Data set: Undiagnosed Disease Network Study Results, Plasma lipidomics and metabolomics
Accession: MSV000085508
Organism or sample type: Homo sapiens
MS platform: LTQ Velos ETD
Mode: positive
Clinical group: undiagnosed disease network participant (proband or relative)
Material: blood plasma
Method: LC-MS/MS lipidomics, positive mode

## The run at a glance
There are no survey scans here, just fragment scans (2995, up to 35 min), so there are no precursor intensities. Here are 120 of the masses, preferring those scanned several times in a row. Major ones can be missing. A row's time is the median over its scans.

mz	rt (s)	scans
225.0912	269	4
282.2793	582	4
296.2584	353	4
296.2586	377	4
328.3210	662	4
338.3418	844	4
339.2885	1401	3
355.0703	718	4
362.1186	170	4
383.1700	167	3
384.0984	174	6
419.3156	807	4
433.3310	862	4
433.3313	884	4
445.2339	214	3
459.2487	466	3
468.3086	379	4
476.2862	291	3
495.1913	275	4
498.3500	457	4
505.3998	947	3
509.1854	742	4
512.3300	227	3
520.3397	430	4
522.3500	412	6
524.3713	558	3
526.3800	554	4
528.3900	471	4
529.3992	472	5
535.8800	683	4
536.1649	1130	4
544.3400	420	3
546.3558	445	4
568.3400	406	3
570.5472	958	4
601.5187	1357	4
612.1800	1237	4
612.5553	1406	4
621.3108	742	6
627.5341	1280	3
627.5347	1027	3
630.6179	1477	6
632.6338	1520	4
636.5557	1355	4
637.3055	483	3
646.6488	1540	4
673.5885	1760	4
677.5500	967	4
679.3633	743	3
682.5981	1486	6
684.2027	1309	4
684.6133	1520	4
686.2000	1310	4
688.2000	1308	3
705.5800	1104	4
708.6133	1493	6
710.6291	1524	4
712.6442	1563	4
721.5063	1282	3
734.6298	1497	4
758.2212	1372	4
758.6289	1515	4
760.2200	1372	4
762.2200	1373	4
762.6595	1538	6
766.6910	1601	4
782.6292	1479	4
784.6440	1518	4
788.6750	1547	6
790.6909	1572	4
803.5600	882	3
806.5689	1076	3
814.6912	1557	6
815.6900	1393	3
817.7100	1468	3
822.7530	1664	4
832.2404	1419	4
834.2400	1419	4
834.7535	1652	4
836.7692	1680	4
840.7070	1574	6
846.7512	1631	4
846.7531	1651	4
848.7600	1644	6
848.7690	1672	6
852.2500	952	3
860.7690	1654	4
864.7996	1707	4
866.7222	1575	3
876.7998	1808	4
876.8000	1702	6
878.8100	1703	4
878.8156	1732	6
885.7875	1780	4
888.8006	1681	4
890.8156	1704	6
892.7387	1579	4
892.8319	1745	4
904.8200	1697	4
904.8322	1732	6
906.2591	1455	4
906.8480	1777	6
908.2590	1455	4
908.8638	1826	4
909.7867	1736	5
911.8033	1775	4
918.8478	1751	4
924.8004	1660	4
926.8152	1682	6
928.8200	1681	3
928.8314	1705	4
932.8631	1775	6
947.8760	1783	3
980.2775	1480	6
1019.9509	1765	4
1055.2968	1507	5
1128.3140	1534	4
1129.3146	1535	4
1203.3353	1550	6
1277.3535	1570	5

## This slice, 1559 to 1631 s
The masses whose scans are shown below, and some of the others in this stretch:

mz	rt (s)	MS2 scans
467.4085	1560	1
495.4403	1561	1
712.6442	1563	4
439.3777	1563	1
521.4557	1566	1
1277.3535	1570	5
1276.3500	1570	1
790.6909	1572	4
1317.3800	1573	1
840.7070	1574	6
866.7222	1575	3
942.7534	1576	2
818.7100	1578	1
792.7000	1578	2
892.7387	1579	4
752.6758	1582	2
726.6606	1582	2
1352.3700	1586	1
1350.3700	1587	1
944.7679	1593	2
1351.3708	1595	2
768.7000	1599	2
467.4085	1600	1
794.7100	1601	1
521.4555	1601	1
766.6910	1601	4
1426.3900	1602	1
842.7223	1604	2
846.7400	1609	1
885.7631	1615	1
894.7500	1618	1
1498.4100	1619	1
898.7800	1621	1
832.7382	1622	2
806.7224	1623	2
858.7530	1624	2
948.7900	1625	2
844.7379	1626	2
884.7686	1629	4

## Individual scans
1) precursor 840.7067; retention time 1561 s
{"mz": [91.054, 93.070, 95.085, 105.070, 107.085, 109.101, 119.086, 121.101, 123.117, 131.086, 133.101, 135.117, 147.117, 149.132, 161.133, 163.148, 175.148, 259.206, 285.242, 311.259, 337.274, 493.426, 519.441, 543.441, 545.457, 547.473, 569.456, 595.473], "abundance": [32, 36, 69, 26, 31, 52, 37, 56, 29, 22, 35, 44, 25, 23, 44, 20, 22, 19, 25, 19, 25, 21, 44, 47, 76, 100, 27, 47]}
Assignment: Fragments: 547.473 C35H63O4+, 545.457 C35H61O4+, 543.441 C35H59O4+, 121.101 C9H13+, 109.101 C8H13+, 95.085 C7H11+. [M+NH4]+ of TG 50:6, C53H90O6 (rule-based lipid annotation).

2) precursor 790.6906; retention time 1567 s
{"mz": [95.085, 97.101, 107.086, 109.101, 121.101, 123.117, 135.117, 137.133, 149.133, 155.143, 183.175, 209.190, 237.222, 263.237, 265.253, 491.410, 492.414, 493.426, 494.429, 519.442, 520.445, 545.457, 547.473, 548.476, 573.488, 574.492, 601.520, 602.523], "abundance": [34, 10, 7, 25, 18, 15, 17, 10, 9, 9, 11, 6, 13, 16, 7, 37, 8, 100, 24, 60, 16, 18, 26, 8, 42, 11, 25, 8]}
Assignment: Assigned ions: 573.488 C37H65O4+, 519.442 C33H59O4+, 493.426 C31H57O4+. Lipid: TG 46:3 (C49H88O6, [M+NH4]+).

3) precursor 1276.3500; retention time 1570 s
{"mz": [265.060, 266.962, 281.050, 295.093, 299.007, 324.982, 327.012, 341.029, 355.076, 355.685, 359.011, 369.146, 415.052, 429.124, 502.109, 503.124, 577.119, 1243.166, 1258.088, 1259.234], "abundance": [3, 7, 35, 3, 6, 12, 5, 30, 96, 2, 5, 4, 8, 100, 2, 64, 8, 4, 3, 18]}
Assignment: Reads as siloxane background ion. A better scan would help confirm this.

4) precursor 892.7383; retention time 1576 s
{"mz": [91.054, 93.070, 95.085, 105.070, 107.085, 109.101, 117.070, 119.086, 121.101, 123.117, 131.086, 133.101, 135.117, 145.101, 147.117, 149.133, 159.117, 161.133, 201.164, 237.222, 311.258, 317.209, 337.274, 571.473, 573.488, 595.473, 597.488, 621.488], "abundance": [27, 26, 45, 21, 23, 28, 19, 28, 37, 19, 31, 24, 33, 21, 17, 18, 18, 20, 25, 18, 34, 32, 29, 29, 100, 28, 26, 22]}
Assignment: Fragments: 573.488 C37H65O4+, 311.258 C19H35O3+, 121.101 C9H13+, 95.085 C7H11+. triacylglycerol; TG 54:8; C57H94O6; [M+NH4]+. Only the total of carbons and double bonds is known.

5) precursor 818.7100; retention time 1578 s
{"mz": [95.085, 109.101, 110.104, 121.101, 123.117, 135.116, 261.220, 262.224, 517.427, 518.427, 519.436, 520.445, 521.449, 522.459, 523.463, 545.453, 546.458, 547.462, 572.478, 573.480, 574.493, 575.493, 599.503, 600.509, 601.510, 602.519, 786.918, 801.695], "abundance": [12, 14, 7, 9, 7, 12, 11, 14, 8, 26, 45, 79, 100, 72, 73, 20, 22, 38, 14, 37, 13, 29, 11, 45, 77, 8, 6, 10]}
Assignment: Small ions: 135.116 C10H15+, 123.117 C9H15+, 121.101 C9H13+, 109.101 C8H13+, 95.085 C7H11+. No confident formula. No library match.

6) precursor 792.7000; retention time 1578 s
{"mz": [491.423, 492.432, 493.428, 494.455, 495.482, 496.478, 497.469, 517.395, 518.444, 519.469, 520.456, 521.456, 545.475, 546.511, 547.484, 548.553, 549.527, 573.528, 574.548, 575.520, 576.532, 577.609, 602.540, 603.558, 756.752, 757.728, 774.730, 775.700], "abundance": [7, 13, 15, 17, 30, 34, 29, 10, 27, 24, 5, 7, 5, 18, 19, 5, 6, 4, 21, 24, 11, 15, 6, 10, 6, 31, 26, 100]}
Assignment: Best ion formula, uncertain: C49H92NO6+. The selected precursor is its M+2 isotope peak.

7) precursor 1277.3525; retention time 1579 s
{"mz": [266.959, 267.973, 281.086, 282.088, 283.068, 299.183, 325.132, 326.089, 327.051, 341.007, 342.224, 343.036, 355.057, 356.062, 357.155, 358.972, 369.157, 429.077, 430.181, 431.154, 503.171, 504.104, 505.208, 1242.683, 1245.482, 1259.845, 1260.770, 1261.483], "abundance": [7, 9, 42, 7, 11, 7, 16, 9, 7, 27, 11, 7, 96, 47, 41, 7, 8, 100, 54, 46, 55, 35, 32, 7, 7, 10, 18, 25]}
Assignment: Reads as siloxane background ion. A better scan would help confirm this.

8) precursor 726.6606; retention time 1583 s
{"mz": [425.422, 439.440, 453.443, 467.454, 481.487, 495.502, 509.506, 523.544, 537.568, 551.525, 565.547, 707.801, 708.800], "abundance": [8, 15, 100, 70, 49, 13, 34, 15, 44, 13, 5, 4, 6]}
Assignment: Composition C44H88NO6+; not identified further. A better scan would help confirm this.

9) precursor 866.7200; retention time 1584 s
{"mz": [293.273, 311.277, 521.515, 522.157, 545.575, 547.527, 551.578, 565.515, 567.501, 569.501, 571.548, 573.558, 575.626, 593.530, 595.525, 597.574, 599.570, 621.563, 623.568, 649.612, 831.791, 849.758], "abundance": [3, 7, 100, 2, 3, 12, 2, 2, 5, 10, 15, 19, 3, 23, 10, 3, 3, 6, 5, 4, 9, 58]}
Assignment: Peaks explained: 621.563 C43H73O2+, 593.530 C41H69O2+, 573.558 C39H73O2+. Best ion formula, uncertain: C55H96NO6+.

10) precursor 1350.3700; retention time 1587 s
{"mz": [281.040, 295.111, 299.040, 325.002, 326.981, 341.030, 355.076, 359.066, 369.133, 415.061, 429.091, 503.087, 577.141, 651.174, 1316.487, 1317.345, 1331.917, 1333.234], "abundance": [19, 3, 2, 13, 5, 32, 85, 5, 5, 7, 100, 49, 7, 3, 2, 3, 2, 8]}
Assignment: Reads as siloxane background ion. A better scan would help confirm this.

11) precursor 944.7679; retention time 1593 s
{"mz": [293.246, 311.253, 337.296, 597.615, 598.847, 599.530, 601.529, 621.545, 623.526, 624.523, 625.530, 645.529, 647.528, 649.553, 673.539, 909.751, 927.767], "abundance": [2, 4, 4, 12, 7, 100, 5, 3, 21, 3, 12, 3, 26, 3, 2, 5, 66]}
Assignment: Best ion formula, uncertain: C61H102NO6+. A better scan would help confirm this.

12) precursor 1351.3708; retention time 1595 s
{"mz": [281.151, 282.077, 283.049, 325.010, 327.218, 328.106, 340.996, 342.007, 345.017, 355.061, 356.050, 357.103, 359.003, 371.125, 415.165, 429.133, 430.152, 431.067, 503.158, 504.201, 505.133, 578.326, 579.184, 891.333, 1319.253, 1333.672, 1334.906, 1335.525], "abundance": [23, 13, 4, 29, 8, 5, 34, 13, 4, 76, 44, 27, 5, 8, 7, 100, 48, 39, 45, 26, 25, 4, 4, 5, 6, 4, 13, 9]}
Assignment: Reads as siloxane background ion. A better scan would help confirm this.

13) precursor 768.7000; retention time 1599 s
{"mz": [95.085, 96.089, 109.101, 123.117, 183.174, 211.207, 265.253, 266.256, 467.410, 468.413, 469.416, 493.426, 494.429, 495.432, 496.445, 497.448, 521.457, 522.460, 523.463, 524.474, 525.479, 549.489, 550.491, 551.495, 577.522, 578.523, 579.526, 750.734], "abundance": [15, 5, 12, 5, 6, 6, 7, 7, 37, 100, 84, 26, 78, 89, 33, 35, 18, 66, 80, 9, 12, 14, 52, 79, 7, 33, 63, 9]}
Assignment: Best ion formula, uncertain: C47H92NO6+. The selected precursor is its M+2 isotope peak.

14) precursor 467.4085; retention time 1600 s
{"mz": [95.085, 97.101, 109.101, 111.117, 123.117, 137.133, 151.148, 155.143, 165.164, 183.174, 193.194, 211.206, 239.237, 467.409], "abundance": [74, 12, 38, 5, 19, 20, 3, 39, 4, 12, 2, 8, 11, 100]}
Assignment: Fragment formulas: 155.143 C10H19O+, 95.085 C7H11+. Best ion formula, uncertain: C29H55O4+. Likely class: Glycerolipids.

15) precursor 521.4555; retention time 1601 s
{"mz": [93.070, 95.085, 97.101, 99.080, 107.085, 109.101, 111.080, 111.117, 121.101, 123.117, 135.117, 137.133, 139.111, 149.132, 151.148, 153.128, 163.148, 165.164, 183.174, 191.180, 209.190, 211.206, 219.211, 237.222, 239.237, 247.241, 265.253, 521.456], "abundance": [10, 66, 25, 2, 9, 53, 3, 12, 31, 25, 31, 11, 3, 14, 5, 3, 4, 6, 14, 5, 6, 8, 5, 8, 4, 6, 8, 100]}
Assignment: Fragments: 109.101 C8H13+, 95.085 C7H11+. Composition C33H61O4+; not identified further.

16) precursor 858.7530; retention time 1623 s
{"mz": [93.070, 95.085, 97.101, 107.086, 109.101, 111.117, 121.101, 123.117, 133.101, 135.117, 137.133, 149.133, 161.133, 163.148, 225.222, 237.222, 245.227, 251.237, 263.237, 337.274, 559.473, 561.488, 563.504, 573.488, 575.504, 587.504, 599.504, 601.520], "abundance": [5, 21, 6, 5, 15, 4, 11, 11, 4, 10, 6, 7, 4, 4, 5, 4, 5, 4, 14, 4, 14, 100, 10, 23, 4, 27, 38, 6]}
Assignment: Fragments: 599.504 C39H67O4+, 587.504 C38H67O4+, 573.488 C37H65O4+, 561.488 C36H65O4+, 109.101 C8H13+, 95.085 C7H11+. [M+NH4]+ of TG 51:4, C54H96O6 (rule-based lipid annotation).

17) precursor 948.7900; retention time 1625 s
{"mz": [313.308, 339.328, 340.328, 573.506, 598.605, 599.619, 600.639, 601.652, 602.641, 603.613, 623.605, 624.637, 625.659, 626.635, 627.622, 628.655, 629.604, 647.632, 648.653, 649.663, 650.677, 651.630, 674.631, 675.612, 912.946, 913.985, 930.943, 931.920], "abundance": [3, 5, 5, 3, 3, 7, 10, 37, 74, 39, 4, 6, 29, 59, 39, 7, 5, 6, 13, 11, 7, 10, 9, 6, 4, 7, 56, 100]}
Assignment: Best ion formula, uncertain: C61H104NO6+. The selected precursor is its M+2 isotope peak.

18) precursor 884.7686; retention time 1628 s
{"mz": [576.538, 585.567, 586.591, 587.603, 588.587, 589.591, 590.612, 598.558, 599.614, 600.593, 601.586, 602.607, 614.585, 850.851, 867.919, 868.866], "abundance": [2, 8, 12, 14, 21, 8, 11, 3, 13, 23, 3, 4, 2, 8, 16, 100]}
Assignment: Peaks explained: 600.593 C37H78NO4+, 599.614 C42H79O+, 586.591 C40H76NO+. Best ion formula, uncertain: C56H102NO6+. Much of the strong signal is not assigned to this ion.

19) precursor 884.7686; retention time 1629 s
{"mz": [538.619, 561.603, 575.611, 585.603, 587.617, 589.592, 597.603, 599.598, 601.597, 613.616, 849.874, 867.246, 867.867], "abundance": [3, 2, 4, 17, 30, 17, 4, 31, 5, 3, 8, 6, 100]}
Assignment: Fragments: 599.598 C38H79O4+, 589.592 C40H77O2+. Best ion formula, uncertain: C56H102NO6+. Much of the strong signal is not assigned to this ion.

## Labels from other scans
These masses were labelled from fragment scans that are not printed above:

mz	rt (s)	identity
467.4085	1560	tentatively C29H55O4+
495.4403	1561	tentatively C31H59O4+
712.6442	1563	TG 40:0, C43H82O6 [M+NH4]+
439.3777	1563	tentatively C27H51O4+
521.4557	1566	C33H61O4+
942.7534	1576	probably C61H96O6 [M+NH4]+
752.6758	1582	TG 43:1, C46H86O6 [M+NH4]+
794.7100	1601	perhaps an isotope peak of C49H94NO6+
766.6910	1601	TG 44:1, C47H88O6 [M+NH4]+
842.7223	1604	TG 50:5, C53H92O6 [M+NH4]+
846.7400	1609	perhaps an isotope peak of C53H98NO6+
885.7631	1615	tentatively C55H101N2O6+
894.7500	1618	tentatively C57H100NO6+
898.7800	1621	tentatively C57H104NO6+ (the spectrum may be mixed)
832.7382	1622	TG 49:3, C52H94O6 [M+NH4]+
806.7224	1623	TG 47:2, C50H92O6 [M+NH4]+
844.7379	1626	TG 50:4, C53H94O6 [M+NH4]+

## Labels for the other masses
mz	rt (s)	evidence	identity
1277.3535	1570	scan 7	probably a siloxane background ion
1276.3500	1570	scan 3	probably a siloxane background ion
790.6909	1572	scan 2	TG 46:3, C49H88O6 [M+NH4]+
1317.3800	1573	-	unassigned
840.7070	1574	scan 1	TG 50:6, C53H90O6 [M+NH4]+
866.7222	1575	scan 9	tentatively C55H96NO6+
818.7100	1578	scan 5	unassigned
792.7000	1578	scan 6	perhaps an isotope peak of C49H92NO6+
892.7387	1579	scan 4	TG 54:8, C57H94O6 [M+NH4]+
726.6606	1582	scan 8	probably C44H88NO6+
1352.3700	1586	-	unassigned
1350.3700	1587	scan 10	probably a siloxane background ion
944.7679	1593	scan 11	tentatively C61H102NO6+
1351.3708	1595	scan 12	probably a siloxane background ion
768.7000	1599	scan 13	perhaps an isotope peak of C47H92NO6+
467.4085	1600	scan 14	tentatively C29H55O4+
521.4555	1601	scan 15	C33H61O4+
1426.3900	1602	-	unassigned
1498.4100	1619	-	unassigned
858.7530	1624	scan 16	TG 51:4, C54H96O6 [M+NH4]+
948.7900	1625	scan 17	perhaps an isotope peak of C61H104NO6+
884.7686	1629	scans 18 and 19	tentatively C56H102NO6+ (the spectrum may be mixed)